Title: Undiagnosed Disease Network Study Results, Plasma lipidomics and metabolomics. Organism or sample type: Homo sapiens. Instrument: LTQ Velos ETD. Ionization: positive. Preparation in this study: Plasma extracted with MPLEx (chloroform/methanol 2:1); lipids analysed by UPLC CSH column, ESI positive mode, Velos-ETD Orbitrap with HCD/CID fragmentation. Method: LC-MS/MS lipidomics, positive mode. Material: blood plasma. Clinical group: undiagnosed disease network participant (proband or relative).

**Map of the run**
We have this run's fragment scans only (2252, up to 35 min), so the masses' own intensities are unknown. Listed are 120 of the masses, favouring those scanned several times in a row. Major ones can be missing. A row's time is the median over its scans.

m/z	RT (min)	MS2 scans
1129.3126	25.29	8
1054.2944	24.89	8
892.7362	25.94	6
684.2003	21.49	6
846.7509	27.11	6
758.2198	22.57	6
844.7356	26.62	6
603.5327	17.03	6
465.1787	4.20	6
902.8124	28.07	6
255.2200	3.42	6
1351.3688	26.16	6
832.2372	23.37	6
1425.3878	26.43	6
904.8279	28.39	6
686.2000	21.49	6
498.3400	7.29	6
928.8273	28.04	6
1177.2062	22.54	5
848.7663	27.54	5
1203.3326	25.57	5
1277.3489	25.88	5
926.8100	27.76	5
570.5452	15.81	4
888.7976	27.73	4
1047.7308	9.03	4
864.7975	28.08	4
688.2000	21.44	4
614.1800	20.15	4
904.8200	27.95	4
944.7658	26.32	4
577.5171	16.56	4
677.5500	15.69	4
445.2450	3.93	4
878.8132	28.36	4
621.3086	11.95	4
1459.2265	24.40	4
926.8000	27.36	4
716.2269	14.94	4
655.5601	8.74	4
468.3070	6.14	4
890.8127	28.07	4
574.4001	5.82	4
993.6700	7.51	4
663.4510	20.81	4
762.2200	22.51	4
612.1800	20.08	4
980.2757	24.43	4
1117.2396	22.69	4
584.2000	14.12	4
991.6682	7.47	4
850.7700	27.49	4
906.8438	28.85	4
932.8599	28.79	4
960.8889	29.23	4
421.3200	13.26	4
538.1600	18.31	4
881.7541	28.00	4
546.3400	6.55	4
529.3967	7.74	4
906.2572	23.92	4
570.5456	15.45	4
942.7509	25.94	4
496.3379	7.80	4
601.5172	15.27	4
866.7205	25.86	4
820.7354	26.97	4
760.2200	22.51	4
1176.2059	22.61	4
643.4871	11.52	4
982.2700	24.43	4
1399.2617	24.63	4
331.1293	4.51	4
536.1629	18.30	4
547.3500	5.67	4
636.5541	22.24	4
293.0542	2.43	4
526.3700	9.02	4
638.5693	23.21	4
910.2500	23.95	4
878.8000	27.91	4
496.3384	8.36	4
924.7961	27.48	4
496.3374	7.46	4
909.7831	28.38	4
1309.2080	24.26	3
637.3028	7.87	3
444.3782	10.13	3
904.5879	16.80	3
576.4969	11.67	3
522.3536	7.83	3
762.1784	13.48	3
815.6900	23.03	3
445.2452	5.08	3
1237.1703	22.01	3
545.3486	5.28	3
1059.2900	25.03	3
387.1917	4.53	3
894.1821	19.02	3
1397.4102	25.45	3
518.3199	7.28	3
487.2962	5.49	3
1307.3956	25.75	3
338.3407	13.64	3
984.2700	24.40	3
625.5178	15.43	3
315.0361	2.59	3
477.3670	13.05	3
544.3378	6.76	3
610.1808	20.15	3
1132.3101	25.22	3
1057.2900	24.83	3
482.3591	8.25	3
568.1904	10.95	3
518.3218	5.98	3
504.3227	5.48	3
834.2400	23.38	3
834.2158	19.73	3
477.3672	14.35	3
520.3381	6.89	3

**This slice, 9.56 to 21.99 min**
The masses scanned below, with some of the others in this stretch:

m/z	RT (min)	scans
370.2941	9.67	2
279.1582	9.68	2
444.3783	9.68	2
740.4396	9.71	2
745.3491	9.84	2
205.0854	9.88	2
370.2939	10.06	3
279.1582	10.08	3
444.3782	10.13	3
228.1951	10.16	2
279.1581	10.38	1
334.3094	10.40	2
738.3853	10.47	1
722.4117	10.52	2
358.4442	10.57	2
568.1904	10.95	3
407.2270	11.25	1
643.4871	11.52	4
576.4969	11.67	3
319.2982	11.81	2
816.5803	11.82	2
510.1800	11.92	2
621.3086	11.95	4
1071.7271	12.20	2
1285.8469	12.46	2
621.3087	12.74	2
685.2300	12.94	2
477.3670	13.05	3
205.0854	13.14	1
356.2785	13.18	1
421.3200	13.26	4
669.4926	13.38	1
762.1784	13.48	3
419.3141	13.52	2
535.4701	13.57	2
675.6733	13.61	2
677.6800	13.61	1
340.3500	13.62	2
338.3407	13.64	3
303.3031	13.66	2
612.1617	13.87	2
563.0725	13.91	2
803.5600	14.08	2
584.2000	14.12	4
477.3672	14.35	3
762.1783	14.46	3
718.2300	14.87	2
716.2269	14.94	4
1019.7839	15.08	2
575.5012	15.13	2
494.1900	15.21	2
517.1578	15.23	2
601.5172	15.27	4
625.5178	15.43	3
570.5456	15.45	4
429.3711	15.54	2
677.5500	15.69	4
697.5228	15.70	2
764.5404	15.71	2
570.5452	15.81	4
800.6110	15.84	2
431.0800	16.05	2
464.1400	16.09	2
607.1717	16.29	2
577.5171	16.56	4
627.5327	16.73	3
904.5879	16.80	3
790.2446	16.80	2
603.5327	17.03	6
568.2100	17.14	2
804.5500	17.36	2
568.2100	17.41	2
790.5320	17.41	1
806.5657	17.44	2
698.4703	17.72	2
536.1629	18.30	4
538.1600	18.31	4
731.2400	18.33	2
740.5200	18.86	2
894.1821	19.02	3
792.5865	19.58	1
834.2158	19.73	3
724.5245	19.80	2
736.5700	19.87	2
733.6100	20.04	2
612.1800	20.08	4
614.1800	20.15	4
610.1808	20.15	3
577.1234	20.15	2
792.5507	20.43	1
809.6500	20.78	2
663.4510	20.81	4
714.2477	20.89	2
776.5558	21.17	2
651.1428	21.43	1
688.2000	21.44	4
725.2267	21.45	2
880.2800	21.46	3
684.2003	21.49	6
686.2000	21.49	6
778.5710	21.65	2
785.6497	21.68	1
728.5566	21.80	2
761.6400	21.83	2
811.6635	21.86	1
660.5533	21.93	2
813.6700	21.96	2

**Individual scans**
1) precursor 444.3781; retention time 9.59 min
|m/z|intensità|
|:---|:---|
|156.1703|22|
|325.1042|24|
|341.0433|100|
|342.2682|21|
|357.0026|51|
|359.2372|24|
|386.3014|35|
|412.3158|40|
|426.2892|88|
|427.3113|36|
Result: Tentative composition C24H50N3O4+. A better scan would help confirm this. Much of the strong signal is not assigned to this ion.

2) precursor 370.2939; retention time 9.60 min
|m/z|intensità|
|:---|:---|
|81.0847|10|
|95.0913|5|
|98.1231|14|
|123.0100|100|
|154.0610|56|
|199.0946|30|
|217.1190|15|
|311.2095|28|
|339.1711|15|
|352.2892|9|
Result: Tentative composition C21H40NO4+.

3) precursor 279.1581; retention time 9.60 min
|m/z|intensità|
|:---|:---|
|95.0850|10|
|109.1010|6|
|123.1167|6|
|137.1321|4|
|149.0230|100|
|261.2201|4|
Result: [M+H]+ of C16H22O4; a weak lead is Dibutyl phthalate, CCCCOC(=O)c1ccccc1C(=O)OCCCC or something close to it. Likely class: Benzene and substituted derivatives.
Annotated peaks:
  m/z 95.0850 C7H11+
  m/z 109.1010 C8H13+
  m/z 123.1167 C9H15+
  m/z 137.1321 C10H17+
  m/z 149.0230 C8H5O3+

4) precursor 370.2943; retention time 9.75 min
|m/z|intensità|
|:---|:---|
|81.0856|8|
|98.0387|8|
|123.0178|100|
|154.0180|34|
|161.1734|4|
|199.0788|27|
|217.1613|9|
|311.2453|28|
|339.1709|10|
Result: Tentative composition C21H40NO4+. A better scan would help confirm this. Much of the strong signal is not assigned to this ion.

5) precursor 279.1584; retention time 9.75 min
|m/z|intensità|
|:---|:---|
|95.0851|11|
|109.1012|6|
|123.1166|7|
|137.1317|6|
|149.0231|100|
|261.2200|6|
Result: [M+H]+ of C16H22O4; a weak lead is Dibutyl phthalate, CCCCOC(=O)c1ccccc1C(=O)OCCCC or something close to it. Likely class: Benzene and substituted derivatives.
Annotated peaks:
  m/z 95.0851 C7H11+
  m/z 109.1012 C8H13+
  m/z 123.1166 C9H15+
  m/z 137.1317 C10H17+
  m/z 149.0231 C8H5O3+

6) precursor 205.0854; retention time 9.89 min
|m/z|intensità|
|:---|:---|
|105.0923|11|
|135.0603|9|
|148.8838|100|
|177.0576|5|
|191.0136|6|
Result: Tentative composition C12H13O3+. A better scan would help confirm this. Much of the strong signal is not assigned to this ion.

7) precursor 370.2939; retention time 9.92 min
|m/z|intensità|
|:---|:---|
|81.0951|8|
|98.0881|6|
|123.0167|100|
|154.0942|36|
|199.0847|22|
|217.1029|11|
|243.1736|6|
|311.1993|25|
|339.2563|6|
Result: Tentative composition C21H40NO4+. Much of the strong signal is not assigned to this ion.

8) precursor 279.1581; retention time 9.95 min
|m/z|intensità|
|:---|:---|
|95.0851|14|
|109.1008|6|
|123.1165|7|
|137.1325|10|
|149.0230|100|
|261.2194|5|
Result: C16H23O4+; most likely C16H22O4 as [M+H]+. No structure assigned. Likely class: Benzene and substituted derivatives.
Annotated peaks:
  m/z 95.0851 C7H11+
  m/z 109.1008 C8H13+
  m/z 123.1165 C9H15+
  m/z 137.1325 C10H17+
  m/z 149.0230 C8H5O3+

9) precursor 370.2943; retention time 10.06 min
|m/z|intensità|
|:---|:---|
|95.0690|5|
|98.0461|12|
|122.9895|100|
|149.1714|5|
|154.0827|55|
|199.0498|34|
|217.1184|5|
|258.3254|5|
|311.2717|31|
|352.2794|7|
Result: Tentative composition C21H40NO4+. A better scan would help confirm this. Much of the strong signal is not assigned to this ion.

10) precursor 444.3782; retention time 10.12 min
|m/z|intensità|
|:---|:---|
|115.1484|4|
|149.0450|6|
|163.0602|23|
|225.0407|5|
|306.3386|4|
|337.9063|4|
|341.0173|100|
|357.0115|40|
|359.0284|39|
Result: Likely siloxane background ion.

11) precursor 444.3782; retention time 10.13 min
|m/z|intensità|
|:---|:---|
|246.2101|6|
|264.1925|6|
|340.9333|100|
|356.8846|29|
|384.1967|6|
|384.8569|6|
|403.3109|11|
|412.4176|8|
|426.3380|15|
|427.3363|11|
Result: Likely siloxane background ion. A better scan would help confirm this.

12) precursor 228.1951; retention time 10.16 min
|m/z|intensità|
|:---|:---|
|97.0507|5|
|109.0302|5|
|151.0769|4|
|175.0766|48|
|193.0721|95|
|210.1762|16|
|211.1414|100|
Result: Tentative composition C13H26NO2+. Much of the strong signal is not assigned to this ion.

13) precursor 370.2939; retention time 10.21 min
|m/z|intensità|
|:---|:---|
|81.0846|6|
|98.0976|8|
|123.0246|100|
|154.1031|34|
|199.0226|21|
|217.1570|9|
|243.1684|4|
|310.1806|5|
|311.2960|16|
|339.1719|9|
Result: The ion is C21H40NO4+. A better scan would help confirm this. Much of the strong signal is not assigned to this ion.

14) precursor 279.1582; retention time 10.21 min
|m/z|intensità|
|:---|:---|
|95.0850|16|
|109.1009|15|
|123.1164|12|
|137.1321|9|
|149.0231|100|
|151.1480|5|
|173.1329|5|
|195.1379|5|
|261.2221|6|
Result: C16H23O4+; most likely C16H22O4 as [M+H]+. No structure assigned. Likely class: Benzene and substituted derivatives.
Annotated peaks:
  m/z 95.0850 C7H11+
  m/z 109.1009 C8H13+
  m/z 123.1164 C9H15+
  m/z 137.1321 C10H17+
  m/z 149.0231 C8H5O3+
  m/z 151.1480 C11H19+
  m/z 173.1329 C13H17+
  m/z 195.1379 C12H19O2+ (loss of C4H4O2)

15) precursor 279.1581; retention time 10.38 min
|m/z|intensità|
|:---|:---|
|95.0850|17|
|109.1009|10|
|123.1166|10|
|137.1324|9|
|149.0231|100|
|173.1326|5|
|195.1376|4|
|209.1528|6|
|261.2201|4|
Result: C16H23O4+; most likely C16H22O4 as [M+H]+. No structure assigned. Likely class: Benzene and substituted derivatives.
Annotated peaks:
  m/z 95.0850 C7H11+
  m/z 109.1009 C8H13+
  m/z 123.1166 C9H15+
  m/z 137.1324 C10H17+
  m/z 149.0231 C8H5O3+
  m/z 173.1326 C13H17+
  m/z 195.1376 C12H19O2+ (loss of C4H4O2)
  m/z 209.1528 C13H21O2+ (loss of C3H2O2)

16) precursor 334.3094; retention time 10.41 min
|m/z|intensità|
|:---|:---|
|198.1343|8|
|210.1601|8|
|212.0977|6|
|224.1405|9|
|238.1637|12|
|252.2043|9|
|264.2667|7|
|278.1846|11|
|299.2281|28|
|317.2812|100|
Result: The ion is C22H40NO+. A better scan would help confirm this.

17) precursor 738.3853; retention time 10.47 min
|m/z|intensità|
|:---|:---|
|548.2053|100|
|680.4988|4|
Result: Tentatively Antioxidant TH-1790, Cc1cc(C(C)(C)C)c(O)c(C)c1Cn1c(=O)n(Cc2c(C)cc(C(C)(C)C)c(O)c2C)c(=O)n(Cc2c(C)cc(C(C)(C)C)c(O)c2C)c1=O (C42H57N3O6, [M+K]+). This ion alone may not settle the call.
Annotated peaks:
  m/z 548.2053 C32H33KN2O4+•

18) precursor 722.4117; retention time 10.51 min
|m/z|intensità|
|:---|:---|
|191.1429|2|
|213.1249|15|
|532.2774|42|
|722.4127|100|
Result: Appears at about the same time as scan 17, and the two masses fit one molecule, C42H57N3O6, as [M+K]+ there and [M+Na]+ here. Tentatively Antioxidant TH-1790, Cc1cc(C(C)(C)C)c(O)c(C)c1Cn1c(=O)n(Cc2c(C)cc(C(C)(C)C)c(O)c2C)c(=O)n(Cc2c(C)cc(C(C)(C)C)c(O)c2C)c1=O (C42H57N3O6, [M+Na]+). Likely class: Benzene and substituted derivatives.
Annotated peaks:
  m/z 191.1429 C13H19O+
  m/z 213.1249 C13H18NaO+
  m/z 722.4127 C42H57N3NaO6+ (precursor)
Ranked candidates for C42H57N3O6 [M+Na]+:
  57% Antioxidant TH-1790, Cc1cc(C(C)(C)C)c(O)c(C)c1Cn1c(=O)n(Cc2c(C)cc(C(C)(C)C)c(O)c2C)c(=O)n(Cc2c(C)cc(C(C)(C)C)c(O)c2C)c1=O
  4% CCc1cc(Cn2c(=O)n(Cc3cc(CC)c(O)c(C(C)(C)C)c3)c(=O)n(Cc3cc(CC)c(O)c(C(C)(C)C)c3)c2=O)cc(C(C)(C)C)c1O
  4% CC(C)c1cc(Cn2c(=O)n(Cc3cc(C(C)C)c(O)c(C(C)C)c3)c(=O)n(Cc3cc(C(C)C)c(O)c(C(C)C)c3)c2=O)cc(C(C)C)c1O
  35% none of these

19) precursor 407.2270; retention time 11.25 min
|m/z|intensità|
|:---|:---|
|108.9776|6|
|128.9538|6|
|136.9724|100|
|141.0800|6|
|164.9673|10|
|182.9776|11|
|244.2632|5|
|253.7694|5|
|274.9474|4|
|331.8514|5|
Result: C20H39O4S2+; most likely C20H38O4S2 as [M+H]+. No structure assigned.
Annotated peaks:
  m/z 108.9776 C2H5OS2+
  m/z 136.9724 C3H5O2S2+
  m/z 164.9673 C4H5O3S2+
  m/z 182.9776 C4H7O4S2+
Ranked candidates for C20H38O4S2 [M+H]+:
  8% CCCCC(CC)COC(=O)CSSCC(=O)OCC(CC)CCCC
  5% CC(C)CCCCCOC(=O)CSSCC(=O)OCCCCCC(C)C
  4% CCCCCCCCCCCCCCCCOC(=O)CSSCC(=O)O (in silico)
  3% CC(C)CCC(C)COC(=O)CSSCC(=O)OCC(C)CCC(C)C
  3% CCCCC(CCC)OC(=O)CSSCC(=O)OC(CCC)CCCC
  77% none of these

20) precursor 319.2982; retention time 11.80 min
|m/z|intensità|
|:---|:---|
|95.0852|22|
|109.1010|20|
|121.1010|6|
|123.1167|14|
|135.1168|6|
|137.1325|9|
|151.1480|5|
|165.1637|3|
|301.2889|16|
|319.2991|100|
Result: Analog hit: FA 18:2 | [M+H-H2O]+ | delta +56.0626 | +C4H8. Ion formula C22H39O+. Most simply C4H8 more (longer chain), position undetermined. The link is tentative.
Annotated peaks:
  m/z 95.0852 C7H11+
  m/z 109.1010 C8H13+
  m/z 121.1010 C9H13+
  m/z 123.1167 C9H15+
  m/z 135.1168 C10H15+
  m/z 137.1325 C10H17+
  m/z 151.1480 C11H19+
  m/z 165.1637 C12H21+
  m/z 301.2889 C22H37+ (loss of H2O)
  m/z 319.2991 C22H39O+ (precursor)

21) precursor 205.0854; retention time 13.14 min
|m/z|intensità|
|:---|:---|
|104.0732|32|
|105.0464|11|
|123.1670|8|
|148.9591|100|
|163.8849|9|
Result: Tentative composition C12H13O3+. A better scan would help confirm this. Much of the strong signal is not assigned to this ion.

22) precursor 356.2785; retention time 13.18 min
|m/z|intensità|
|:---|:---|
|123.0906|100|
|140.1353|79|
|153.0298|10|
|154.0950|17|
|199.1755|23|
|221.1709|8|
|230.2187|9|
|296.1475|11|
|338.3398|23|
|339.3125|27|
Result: Tentative composition C20H38NO4+. A better scan would help confirm this. Much of the strong signal is not assigned to this ion.

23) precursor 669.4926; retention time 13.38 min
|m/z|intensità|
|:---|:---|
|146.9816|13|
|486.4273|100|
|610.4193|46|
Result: A weak lead: SM 30:1;O2, C35H71N2O6P, [M+Na]+.
Annotated peaks:
  m/z 146.9816 C2H5NaO4P+
  m/z 486.4273 C30H57NNaO2+
  m/z 610.4193 C32H62NNaO6P+ (loss of C3H9N)

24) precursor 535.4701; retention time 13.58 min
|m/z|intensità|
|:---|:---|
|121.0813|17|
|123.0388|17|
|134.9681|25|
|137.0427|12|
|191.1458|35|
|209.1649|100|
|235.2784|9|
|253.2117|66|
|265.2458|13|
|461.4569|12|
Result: The ion is C34H63O4+. A better scan would help confirm this. Much of the strong signal is not assigned to this ion.

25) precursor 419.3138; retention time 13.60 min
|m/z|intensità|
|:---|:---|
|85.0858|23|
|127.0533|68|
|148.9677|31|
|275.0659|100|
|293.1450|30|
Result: Tentative composition C26H43O4+. Much of the strong signal is not assigned to this ion.

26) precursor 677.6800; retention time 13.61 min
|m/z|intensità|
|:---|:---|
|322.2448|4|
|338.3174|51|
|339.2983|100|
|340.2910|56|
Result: Tentative composition C44H87N2O2+. What was isolated is the M+2 isotope of that ion.

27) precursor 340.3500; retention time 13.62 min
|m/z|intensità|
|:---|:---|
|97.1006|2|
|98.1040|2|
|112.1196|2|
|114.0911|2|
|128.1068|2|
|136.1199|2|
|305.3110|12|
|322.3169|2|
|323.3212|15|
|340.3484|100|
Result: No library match. No confident formula. Small ions: 128.1068 C7H14NO+, 114.0911 C6H12NO+, 97.1006 C7H13+.

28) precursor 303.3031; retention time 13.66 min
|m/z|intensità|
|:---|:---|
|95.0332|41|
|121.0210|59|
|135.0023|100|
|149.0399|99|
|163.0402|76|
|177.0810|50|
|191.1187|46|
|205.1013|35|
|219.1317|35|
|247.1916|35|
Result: The ion is C22H39+. A better scan would help confirm this. Much of the strong signal is not assigned to this ion.

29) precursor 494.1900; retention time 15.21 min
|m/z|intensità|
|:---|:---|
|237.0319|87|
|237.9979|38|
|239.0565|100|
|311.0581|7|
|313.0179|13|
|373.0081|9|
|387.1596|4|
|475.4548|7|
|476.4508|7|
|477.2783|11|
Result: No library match. Formula candidates: C26H28N3O7+, score 0.33.

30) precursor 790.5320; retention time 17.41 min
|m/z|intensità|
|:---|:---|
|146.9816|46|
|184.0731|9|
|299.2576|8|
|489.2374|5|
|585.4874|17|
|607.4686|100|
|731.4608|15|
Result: C43H78NNaO8P+; most likely C43H78NO8P as [M+Na]+. No structure assigned. Likely class: Glycerophospholipids.
Annotated peaks:
  m/z 146.9816 C2H5NaO4P+
  m/z 299.2576 C18H35O3+
  m/z 489.2374 C25H39NaO6P+
  m/z 585.4874 C38H65O4+
  m/z 731.4608 C40H69NaO8P+ (loss of C3H9N)

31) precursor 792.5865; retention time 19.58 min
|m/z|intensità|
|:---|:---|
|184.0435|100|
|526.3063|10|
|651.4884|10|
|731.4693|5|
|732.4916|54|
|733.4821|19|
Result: The ion is C46H83NO7P+. Likely class: Glycerophospholipids.
Annotated peaks:
  m/z 526.3063 C28H47O7P+•

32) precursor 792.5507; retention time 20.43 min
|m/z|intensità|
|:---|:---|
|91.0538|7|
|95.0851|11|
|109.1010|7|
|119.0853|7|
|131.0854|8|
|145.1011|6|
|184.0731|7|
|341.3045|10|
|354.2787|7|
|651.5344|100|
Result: The ion is C45H79NO8P+. Likely class: Glycerophospholipids.
Annotated peaks:
  m/z 91.0538 C7H7+
  m/z 95.0851 C7H11+
  m/z 109.1010 C8H13+
  m/z 119.0853 C9H11+
  m/z 131.0854 C10H11+
  m/z 145.1011 C11H13+
  m/z 184.0731 C5H15NO4P+
  m/z 341.3045 C21H41O3+
  m/z 354.2787 C24H36NO+
  m/z 651.5344 C43H71O4+

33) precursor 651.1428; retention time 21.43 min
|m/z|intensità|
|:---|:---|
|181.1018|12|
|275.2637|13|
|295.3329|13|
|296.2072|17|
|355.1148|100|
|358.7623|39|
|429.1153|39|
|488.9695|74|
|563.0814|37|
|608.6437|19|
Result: Likely siloxane background ion. A better scan would help confirm this.

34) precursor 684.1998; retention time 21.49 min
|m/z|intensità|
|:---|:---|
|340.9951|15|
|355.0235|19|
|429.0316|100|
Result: Likely siloxane background ion. A better scan would help confirm this.

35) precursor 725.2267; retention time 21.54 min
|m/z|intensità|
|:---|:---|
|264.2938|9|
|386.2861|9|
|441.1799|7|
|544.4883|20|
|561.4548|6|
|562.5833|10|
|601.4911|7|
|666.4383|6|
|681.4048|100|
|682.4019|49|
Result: Tentative composition C33H41O18+. A better scan would help confirm this. Much of the strong signal is not assigned to this ion.

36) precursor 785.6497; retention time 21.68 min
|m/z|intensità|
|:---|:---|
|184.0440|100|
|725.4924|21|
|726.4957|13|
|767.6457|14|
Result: A weak lead: SM 40:2;O2, C45H89N2O6P, [M+H]+. A better scan would help confirm this.

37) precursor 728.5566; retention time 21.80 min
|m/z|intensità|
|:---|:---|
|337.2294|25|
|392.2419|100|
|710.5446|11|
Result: Tentative composition C41H79NO7P+.

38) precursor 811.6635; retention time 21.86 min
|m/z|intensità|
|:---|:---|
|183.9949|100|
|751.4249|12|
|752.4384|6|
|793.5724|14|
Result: Likely the lipid SM 42:3;O2 (C47H91N2O6P, [M+H]+). A better scan would help confirm this.

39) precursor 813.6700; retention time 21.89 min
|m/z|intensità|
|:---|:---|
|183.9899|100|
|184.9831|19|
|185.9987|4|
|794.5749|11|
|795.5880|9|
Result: Tentative composition C47H92N2O6P+. What was isolated is the M+2 isotope of that ion.

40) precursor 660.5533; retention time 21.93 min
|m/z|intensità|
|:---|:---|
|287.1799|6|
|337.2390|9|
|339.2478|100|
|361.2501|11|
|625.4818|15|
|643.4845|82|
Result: The ion is C41H74NO5+. A better scan would help confirm this. Much of the strong signal is not assigned to this ion.

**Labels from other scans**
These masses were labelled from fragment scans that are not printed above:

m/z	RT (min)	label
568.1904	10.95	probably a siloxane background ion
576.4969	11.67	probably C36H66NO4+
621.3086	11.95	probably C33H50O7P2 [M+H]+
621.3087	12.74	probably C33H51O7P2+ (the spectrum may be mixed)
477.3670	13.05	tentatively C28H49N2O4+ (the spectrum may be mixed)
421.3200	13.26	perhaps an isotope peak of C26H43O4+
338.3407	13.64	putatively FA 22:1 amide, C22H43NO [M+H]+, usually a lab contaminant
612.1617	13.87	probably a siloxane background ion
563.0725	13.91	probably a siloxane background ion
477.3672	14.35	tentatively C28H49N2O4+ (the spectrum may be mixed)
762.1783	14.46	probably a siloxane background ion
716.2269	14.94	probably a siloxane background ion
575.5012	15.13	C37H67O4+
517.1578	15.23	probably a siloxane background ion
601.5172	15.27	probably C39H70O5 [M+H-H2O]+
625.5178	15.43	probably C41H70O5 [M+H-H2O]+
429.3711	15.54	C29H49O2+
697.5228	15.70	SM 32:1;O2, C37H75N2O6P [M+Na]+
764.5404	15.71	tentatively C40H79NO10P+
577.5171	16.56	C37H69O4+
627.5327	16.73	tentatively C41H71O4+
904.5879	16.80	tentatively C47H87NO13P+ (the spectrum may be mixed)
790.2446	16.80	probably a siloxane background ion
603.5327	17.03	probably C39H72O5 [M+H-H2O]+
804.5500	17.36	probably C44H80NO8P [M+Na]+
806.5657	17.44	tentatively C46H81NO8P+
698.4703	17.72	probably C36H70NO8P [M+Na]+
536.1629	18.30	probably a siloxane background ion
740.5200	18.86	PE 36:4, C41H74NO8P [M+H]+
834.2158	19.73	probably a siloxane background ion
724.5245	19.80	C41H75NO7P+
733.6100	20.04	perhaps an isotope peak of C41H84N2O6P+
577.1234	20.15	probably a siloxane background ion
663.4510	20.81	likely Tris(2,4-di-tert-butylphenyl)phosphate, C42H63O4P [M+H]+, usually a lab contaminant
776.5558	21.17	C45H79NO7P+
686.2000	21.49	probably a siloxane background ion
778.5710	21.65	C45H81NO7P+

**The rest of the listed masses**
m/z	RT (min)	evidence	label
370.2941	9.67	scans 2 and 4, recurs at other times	tentatively C21H40NO4+ (perhaps background, or a peak's tail)
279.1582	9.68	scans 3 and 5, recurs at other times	tentatively Dibutyl phthalate or an isomer, C16H22O4 [M+H]+, usually a lab contaminant (perhaps background, or a peak's tail)
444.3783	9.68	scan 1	tentatively C24H50N3O4+ (the spectrum may be mixed)
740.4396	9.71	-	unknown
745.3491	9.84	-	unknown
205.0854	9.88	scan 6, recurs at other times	tentatively C12H13O3+ (the spectrum may be mixed) (perhaps background, or a peak's tail)
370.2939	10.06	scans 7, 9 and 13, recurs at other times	tentatively C21H40NO4+ (the spectrum may be mixed) (perhaps background, or a peak's tail)
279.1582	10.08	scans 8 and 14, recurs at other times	probably C16H22O4 [M+H]+ (perhaps background, or a peak's tail)
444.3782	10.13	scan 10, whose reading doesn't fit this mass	unknown
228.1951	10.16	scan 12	tentatively C13H26NO2+ (the spectrum may be mixed)
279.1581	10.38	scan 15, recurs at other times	probably C16H22O4 [M+H]+ (perhaps background, or a peak's tail)
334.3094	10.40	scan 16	probably C22H40NO+
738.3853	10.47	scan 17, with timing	probably [M+K]+ of the molecule that gives 722.4117 (tentatively Antioxidant TH-1790), usually a lab contaminant
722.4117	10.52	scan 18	tentatively Antioxidant TH-1790, C42H57N3O6 [M+Na]+, usually a lab contaminant
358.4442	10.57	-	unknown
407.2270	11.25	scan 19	probably C20H38O4S2 [M+H]+
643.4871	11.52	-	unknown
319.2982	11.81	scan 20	C22H39O+
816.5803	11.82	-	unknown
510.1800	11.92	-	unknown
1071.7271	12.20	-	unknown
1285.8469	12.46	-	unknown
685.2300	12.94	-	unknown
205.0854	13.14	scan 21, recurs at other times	tentatively C12H13O3+ (the spectrum may be mixed) (perhaps background, or a peak's tail)
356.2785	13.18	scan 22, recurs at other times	tentatively C20H38NO4+ (the spectrum may be mixed) (perhaps background, or a peak's tail)
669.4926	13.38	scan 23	tentatively SM 30:1;O2, C35H71N2O6P [M+Na]+
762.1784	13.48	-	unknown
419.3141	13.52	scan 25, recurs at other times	tentatively C26H43O4+ (the spectrum may be mixed) (perhaps background, or a peak's tail)
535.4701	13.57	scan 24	probably C34H63O4+ (the spectrum may be mixed)
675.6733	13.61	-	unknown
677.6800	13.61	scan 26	perhaps an isotope peak of C44H87N2O2+
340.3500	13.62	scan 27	unknown
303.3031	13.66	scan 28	probably C22H39+ (the spectrum may be mixed)
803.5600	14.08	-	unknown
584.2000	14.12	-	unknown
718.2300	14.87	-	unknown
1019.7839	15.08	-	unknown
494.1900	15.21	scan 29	unknown
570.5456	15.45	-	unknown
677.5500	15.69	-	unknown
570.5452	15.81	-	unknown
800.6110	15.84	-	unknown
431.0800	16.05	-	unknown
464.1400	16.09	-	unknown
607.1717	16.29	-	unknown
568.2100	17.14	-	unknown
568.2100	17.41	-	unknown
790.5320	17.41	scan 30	probably C43H78NO8P [M+Na]+
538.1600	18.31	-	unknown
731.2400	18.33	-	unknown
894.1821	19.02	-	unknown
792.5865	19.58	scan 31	C46H83NO7P+
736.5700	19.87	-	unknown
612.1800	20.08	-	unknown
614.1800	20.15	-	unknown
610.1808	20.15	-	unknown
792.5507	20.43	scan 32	C45H79NO8P+
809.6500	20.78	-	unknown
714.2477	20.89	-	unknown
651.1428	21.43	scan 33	probably a siloxane background ion
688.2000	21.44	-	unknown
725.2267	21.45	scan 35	tentatively C33H41O18+ (the spectrum may be mixed)
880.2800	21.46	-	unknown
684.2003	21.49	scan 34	probably a siloxane background ion
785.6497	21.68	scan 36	tentatively SM 40:2;O2, C45H89N2O6P [M+H]+
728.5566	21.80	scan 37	tentatively C41H79NO7P+
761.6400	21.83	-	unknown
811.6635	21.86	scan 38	likely SM 42:3;O2, C47H91N2O6P [M+H]+
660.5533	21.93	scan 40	probably C41H74NO5+ (the spectrum may be mixed)
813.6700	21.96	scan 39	perhaps an isotope peak of C47H92N2O6P+

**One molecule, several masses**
- At 10.52 min, 2 masses probably come from one molecule, tentatively Antioxidant TH-1790 (C42H57N3O6), usually a lab contaminant: 722.4117 [M+Na]+ and 738.3853 [M+K]+.